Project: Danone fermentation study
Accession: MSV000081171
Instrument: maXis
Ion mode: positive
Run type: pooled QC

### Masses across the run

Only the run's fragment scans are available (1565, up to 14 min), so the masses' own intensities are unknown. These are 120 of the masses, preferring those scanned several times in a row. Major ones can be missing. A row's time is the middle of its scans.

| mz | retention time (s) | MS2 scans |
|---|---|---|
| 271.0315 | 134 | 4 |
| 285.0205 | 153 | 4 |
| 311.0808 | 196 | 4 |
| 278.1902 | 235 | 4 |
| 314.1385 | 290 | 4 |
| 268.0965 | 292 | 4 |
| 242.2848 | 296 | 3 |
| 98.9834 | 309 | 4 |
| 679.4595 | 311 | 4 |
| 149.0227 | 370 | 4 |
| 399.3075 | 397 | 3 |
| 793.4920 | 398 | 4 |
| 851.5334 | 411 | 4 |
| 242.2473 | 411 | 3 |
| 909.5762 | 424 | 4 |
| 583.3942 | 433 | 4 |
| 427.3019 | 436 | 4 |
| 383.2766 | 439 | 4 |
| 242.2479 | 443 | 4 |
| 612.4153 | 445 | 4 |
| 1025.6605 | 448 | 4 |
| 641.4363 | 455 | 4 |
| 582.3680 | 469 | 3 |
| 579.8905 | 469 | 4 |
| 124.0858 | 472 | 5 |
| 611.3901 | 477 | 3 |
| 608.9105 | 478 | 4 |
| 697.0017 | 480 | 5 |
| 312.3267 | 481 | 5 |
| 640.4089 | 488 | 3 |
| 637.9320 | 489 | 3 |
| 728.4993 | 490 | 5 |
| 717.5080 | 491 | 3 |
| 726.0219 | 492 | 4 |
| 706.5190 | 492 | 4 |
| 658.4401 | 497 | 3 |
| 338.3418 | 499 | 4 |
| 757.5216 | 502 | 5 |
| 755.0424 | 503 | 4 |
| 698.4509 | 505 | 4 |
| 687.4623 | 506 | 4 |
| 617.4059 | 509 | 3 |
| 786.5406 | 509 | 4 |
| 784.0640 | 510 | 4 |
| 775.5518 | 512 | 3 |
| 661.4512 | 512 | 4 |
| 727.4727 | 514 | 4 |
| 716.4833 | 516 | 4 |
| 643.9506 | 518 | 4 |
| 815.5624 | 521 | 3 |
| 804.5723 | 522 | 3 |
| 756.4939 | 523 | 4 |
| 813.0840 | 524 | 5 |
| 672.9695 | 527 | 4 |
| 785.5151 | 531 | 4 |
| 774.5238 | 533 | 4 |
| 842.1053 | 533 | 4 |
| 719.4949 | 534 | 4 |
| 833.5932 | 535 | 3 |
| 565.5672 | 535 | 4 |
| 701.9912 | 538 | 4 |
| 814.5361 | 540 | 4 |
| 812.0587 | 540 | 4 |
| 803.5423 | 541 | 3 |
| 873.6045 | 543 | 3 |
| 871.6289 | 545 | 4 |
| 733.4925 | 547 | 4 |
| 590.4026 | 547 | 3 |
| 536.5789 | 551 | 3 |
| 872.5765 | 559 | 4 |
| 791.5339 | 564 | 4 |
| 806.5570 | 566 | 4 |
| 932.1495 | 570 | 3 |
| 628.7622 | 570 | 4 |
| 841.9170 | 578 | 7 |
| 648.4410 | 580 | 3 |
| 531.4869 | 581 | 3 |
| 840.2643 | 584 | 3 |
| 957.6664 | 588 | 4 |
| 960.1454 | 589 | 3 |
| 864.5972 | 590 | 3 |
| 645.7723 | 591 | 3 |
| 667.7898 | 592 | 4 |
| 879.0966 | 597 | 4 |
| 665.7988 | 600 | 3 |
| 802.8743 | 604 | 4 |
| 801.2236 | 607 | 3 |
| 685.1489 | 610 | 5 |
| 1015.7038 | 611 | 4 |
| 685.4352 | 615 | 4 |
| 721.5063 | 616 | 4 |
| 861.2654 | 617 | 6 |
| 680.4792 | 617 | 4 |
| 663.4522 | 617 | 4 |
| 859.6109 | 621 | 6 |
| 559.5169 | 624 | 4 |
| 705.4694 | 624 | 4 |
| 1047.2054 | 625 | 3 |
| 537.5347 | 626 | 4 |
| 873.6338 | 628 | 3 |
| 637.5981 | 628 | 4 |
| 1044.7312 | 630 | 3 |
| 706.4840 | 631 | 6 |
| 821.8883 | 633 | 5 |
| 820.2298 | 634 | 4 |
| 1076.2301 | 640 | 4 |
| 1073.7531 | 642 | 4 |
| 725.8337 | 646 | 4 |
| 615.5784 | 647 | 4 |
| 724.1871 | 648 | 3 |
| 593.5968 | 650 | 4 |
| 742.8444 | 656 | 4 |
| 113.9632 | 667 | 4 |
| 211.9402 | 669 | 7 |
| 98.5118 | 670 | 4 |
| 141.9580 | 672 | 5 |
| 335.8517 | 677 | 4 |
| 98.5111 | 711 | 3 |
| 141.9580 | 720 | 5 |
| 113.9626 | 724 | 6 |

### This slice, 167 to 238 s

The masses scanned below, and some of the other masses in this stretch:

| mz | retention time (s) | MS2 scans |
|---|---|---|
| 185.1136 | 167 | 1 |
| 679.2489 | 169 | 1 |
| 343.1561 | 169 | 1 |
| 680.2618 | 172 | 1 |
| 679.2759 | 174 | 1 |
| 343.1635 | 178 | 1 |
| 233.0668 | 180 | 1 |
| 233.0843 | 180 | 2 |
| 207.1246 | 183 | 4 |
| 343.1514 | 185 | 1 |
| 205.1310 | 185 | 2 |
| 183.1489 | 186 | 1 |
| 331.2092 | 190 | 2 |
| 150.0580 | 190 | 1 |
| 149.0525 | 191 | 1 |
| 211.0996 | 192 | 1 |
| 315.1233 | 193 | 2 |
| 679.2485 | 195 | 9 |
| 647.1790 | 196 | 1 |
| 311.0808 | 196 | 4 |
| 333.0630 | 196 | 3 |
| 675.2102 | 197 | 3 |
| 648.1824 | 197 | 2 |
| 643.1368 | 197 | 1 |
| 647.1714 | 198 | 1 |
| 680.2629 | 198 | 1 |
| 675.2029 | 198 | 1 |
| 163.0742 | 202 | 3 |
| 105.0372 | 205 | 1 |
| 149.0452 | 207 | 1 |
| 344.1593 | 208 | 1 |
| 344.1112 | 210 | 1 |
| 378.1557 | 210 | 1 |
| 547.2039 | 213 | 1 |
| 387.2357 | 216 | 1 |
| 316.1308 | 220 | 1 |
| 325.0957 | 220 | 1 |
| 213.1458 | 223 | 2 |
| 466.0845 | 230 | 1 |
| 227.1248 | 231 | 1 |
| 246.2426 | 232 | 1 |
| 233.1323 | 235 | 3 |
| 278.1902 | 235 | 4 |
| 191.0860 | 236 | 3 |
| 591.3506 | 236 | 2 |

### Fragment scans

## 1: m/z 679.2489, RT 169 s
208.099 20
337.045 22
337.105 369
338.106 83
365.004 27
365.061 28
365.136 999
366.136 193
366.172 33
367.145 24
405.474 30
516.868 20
Best ion formula, uncertain: C35H35N8O5S+. A better scan would help confirm this. Confidence 0.52.
Ranked candidates for C35H34N8O5S [M+H]+: 9% [C-]#[N+]C(=Cc1cc2c(s1)-c1ccc(N(C)CCOC(=O)NCc3ccc(COc4nc(N)nc5nc[nH]c45)cc3)cc1C2(C)C)C(=O)OC | 5% COC(=O)C(C#N)=Cc1cc2c(s1)-c1ccc(N(C)CCOC(=O)NCc3ccc(COc4nc(N)nc5nc[nH]c45)cc3)cc1C2(C)C | 86% none of these

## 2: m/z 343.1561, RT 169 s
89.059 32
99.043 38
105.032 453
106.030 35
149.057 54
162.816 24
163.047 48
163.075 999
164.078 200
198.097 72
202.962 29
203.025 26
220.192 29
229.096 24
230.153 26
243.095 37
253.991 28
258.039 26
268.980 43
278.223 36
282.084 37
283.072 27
Tentatively Di(propylene glycol) dibenzoate, CC(COCC(C)OC(=O)c1ccccc1)OC(=O)c1ccccc1 or a related isomer (C20H22O5, [M+H]+). A better scan would help confirm this. Confidence 0.64.
Peak assignments: 163.075 C10H11O2+
Ranked candidates for C20H22O5 [M+H]+: 42% Di(propylene glycol) dibenzoate, CC(COCC(C)OC(=O)c1ccccc1)OC(=O)c1ccccc1 | 7% 2-(2-benzoyloxypropoxy)propyl benzoate, CC(COC(=O)c1ccccc1)OCC(C)OC(=O)c1ccccc1 | 6% 3-(3-benzoyloxypropoxy)propyl benzoate, O=C(OCCCOCCCOC(=O)c1ccccc1)c1ccccc1 | 45% none of these

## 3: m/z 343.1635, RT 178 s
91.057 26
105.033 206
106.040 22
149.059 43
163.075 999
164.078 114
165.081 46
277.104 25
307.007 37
Best ion formula, uncertain: C17H24N2NaO4+. Another ion of the same compound would help confirm this. Confidence 0.70.
Peak assignments: 105.033 C7H5O+ | 149.059 C9H9O2+ | 163.075 C10H11O2+

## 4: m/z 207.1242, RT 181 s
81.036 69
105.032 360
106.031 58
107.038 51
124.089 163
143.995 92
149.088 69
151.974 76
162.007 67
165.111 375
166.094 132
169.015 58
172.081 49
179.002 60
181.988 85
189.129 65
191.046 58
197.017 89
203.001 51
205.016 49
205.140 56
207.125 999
Best ion formula, uncertain: C10H15N4O+. A better scan would help confirm this.

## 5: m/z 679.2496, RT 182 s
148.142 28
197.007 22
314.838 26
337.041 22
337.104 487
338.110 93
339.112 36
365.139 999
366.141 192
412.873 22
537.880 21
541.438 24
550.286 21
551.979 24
Best ion formula, uncertain: C38H40NaO10+. Another ion of the same compound would help confirm this. Confidence 0.82.
Peak assignments: 337.104 C18H18NaO5+ | 365.139 C22H21O5+

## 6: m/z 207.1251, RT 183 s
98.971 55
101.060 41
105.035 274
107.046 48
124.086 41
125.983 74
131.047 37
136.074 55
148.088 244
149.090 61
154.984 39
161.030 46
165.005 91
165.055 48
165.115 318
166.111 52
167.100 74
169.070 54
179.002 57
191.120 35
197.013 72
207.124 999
Best ion formula, uncertain: C10H15N4O+. A better scan would help confirm this.

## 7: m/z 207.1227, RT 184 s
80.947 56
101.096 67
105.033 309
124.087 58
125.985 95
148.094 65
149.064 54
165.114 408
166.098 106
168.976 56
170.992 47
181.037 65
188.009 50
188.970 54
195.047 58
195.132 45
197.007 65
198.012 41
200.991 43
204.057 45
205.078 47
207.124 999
Likely formula C10H14N4O ([M+H]+, ion C10H15N4O+). A better scan would help confirm this. Confidence 0.80.
Peak assignments: 101.096 C6H13O+ | 105.033 C7H5O+ | 124.087 C6H10N3+ (C4H5NO lost) | 165.114 C8H13N4+ (C2H2O lost) | 166.098 C8H12N3O+ (C2H3N lost) | 207.124 C10H15N4O+ (precursor)

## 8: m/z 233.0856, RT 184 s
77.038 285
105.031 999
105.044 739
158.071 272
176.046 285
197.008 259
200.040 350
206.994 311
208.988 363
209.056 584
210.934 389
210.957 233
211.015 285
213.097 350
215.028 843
Small ions: 158.071 C9H8N3+, 105.044 C6H5N2+.

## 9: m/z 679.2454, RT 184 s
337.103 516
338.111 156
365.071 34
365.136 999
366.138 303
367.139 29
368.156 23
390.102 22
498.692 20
Best ion formula, uncertain: C35H35N8O5S+. A better scan would help confirm this. Confidence 0.68.
Ranked candidates for C35H34N8O5S [M+H]+: 13% [C-]#[N+]C(=Cc1cc2c(s1)-c1ccc(N(C)CCOC(=O)NCc3ccc(COc4nc(N)nc5nc[nH]c45)cc3)cc1C2(C)C)C(=O)OC | 7% COC(=O)C(C#N)=Cc1cc2c(s1)-c1ccc(N(C)CCOC(=O)NCc3ccc(COc4nc(N)nc5nc[nH]c45)cc3)cc1C2(C)C | 80% none of these

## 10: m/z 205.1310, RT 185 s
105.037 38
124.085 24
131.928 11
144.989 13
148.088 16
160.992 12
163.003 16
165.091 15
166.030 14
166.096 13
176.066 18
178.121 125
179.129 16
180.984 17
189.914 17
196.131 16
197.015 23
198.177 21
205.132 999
The ion is C10H18N2NaO+. A better scan would help confirm this.

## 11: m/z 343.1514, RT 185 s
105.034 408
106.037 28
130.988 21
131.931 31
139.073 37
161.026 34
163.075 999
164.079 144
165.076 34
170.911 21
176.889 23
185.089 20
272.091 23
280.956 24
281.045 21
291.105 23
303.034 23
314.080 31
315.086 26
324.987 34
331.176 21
Unknown.

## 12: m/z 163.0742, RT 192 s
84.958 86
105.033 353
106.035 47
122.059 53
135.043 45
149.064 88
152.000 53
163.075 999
Best ion formula, uncertain: C10H11O2+. A better scan would help confirm this.

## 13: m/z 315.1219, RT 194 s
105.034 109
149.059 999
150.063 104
[M+H]+ of C18H18O5; best candidate, uncertain: Diethylene glycol dibenzoate, O=C(OCCOCCOC(=O)c1ccccc1)c1ccccc1. Confidence 0.62.
Peak assignments: 105.034 C7H5O+ | 149.059 C9H9O2+
Ranked candidates for C18H18O5 [M+H]+: 62% Diethylene glycol dibenzoate, O=C(OCCOCCOC(=O)c1ccccc1)c1ccccc1 | 38% none of these

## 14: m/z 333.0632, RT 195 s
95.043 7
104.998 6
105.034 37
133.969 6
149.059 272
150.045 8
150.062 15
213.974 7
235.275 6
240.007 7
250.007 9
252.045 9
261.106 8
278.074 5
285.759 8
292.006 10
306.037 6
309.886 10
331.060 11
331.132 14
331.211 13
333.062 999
Likely Sulfadimethoxine, COc1cc(NS(=O)(=O)c2ccc(N)cc2)nc(OC)n1 (C12H14N4O4S, [M+Na]+). Confidence 0.74. Likely class: Benzene and substituted derivatives. Another ion of the same compound would help confirm this.
Peak assignments: 105.034 C7H5O+ | 149.059 C9H9O2+ | 333.062 C12H14N4NaO4S+ (precursor)

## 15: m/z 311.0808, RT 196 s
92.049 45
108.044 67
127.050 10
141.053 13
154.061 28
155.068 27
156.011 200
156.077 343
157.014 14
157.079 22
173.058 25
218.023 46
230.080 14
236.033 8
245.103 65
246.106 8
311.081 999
Appears at about the same time as scan 14, and the two masses fit one molecule, C12H14N4O4S, as [M+Na]+ there and [M+H]+ here. Likely Sulfadimethoxine, COc1cc(NS(=O)(=O)c2ccc(N)cc2)nc(OC)n1 (C12H14N4O4S, [M+H]+). Confidence 0.79. Likely class: Benzene and substituted derivatives.
Peak assignments: 92.049 C6H6N+ (*c1ccc(N)cc1) | 108.044 C6H6NO+ | 154.061 C6H8N3O2+ (*Nc1cc(OC)nc(OC)n1) | 156.011 C6H6NO2S+ (*S(=O)(=O)c1ccc(N)cc1) | 156.077 C6H10N3O2+ (*Nc1cc(OC)nc(OC)n1) | 218.023 C6H8N3O4S+ (*S(=O)(=O)Nc1cc(OC)nc(OC)n1) | 245.103 C12H13N4O2+ (H2O2S lost) | 311.081 C12H15N4O4S+ (precursor)
Ranked candidates for C12H14N4O4S [M+H]+: 79% Sulfadimethoxine, COc1cc(NS(=O)(=O)c2ccc(N)cc2)nc(OC)n1 | 9% sulphamoprine, COc1cc(OC)nc(NS(=O)(=O)c2ccc(N)cc2)n1 | 5% Sulfadoxine, COc1ncnc(NS(=O)(=O)c2ccc(N)cc2)c1OC | 7% none of these

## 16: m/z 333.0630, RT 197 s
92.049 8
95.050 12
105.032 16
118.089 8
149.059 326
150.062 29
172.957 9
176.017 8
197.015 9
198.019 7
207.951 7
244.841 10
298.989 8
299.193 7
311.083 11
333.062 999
Likely Sulfadimethoxine, COc1cc(NS(=O)(=O)c2ccc(N)cc2)nc(OC)n1 (C12H14N4O4S, [M+Na]+). Confidence 0.74. Likely class: Benzene and substituted derivatives. Another ion of the same compound would help confirm this.
Peak assignments: 149.059 C9H9O2+ | 333.062 C12H14N4NaO4S+ (precursor)

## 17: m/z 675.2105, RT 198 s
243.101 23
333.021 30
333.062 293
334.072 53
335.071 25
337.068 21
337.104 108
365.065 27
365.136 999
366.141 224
Unassigned.

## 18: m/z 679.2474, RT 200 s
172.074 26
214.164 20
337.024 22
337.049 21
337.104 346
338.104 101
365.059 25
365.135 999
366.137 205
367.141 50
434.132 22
Best ion formula, uncertain: C35H35N8O5S+. A better scan would help confirm this. Confidence 0.66.
Ranked candidates for C35H34N8O5S [M+H]+: 22% [C-]#[N+]C(=Cc1cc2c(s1)-c1ccc(N(C)CCOC(=O)NCc3ccc(COc4nc(N)nc5nc[nH]c45)cc3)cc1C2(C)C)C(=O)OC | 10% COC(=O)C(C#N)=Cc1cc2c(s1)-c1ccc(N(C)CCOC(=O)NCc3ccc(COc4nc(N)nc5nc[nH]c45)cc3)cc1C2(C)C | 68% none of these

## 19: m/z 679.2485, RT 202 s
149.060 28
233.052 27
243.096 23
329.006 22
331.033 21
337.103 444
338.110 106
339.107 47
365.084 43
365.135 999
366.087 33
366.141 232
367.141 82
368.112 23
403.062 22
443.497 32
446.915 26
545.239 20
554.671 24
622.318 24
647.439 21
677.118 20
Best ion formula, uncertain: C35H35N8O5S+. A better scan would help confirm this. Confidence 0.65.
Ranked candidates for C35H34N8O5S [M+H]+: 22% [C-]#[N+]C(=Cc1cc2c(s1)-c1ccc(N(C)CCOC(=O)NCc3ccc(COc4nc(N)nc5nc[nH]c45)cc3)cc1C2(C)C)C(=O)OC | 10% COC(=O)C(C#N)=Cc1cc2c(s1)-c1ccc(N(C)CCOC(=O)NCc3ccc(COc4nc(N)nc5nc[nH]c45)cc3)cc1C2(C)C | 68% none of these

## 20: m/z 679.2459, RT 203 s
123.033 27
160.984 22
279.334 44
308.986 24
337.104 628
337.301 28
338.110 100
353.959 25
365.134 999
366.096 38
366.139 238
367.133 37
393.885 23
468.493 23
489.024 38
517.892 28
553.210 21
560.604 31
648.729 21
Best ion formula, uncertain: C35H35N8O5S+. A better scan would help confirm this. Confidence 0.72.
Ranked candidates for C35H34N8O5S [M+H]+: 22% [C-]#[N+]C(=Cc1cc2c(s1)-c1ccc(N(C)CCOC(=O)NCc3ccc(COc4nc(N)nc5nc[nH]c45)cc3)cc1C2(C)C)C(=O)OC | 10% COC(=O)C(C#N)=Cc1cc2c(s1)-c1ccc(N(C)CCOC(=O)NCc3ccc(COc4nc(N)nc5nc[nH]c45)cc3)cc1C2(C)C | 68% none of these

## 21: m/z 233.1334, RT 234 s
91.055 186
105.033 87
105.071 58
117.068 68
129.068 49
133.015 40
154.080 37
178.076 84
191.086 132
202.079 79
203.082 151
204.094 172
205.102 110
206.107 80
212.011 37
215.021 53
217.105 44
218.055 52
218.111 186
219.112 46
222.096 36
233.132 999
The ion is C18H17+. A better scan would help confirm this.

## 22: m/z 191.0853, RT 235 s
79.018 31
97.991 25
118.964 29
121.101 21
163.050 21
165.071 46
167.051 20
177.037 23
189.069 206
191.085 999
Best ion formula, uncertain: C15H11+. Possibly formed in the source.

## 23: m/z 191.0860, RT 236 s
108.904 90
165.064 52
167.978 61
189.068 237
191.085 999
Best ion formula, uncertain: C15H11+. Possibly formed in the source.

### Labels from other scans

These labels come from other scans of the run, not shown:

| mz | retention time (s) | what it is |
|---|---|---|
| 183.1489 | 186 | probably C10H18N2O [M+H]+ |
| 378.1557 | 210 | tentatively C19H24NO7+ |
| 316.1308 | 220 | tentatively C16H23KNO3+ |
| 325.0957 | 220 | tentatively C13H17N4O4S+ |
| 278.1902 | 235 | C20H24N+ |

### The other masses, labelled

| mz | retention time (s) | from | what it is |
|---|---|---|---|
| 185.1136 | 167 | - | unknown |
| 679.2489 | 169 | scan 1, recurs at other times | tentatively C35H35N8O5S+ (perhaps background, or a peak's tail) |
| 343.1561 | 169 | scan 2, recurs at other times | tentatively Di(propylene glycol) dibenzoate or an isomer, C20H22O5 [M+H]+, usually a lab contaminant (perhaps background, or a peak's tail) |
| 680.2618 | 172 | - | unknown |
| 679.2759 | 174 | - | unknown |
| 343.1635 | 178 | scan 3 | tentatively C17H24N2NaO4+ |
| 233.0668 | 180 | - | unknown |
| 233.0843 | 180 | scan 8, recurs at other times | unknown (perhaps background, or a peak's tail) |
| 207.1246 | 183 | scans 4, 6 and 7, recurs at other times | probably C10H14N4O [M+H]+ (perhaps background, or a peak's tail) |
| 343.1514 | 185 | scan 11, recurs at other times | unknown (perhaps background, or a peak's tail) |
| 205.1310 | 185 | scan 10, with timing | probably [M+Na]+ of the molecule that gives 183.1489 (C10H18N2O) |
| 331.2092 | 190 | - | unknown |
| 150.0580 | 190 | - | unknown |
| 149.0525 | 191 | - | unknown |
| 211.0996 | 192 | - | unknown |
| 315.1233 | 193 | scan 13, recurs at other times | tentatively Diethylene glycol dibenzoate, C18H18O5 [M+H]+, usually a lab contaminant (perhaps background, or a peak's tail) |
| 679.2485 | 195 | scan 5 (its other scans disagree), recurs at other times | tentatively C38H40NaO10+ (perhaps background, or a peak's tail) |
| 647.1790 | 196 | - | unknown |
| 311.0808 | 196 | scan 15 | likely Sulfadimethoxine, C12H14N4O4S [M+H]+, often an added standard |
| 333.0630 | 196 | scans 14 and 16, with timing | probably [M+Na]+ of the molecule that gives 311.0808 (likely Sulfadimethoxine), often an added standard |
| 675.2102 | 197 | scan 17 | unknown |
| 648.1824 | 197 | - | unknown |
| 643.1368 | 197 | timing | probably [2M+Na]+ of the molecule that gives 311.0808 (likely Sulfadimethoxine), often an added standard |
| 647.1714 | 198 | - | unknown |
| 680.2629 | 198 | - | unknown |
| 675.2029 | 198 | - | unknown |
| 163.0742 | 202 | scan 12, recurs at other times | tentatively C10H11O2+ (perhaps background, or a peak's tail) |
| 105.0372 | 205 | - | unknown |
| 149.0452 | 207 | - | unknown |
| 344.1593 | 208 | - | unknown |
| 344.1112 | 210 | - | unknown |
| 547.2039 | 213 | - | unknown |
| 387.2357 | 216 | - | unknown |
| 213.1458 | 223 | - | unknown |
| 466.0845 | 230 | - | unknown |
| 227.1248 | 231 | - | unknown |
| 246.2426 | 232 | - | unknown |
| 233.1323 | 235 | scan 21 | probably C18H17+ |
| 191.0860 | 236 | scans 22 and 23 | tentatively C15H11+ |
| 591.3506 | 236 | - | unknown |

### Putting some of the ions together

- At 186 s, 2 masses probably come from one molecule, C10H18N2O: 183.1489 [M+H]+ and 205.1310 [M+Na]+.
- At 196 s, 3 masses probably come from one molecule, likely Sulfadimethoxine (C12H14N4O4S), often an added standard: 311.0808 [M+H]+, 333.0630 [M+Na]+ and 643.1368 [2M+Na]+.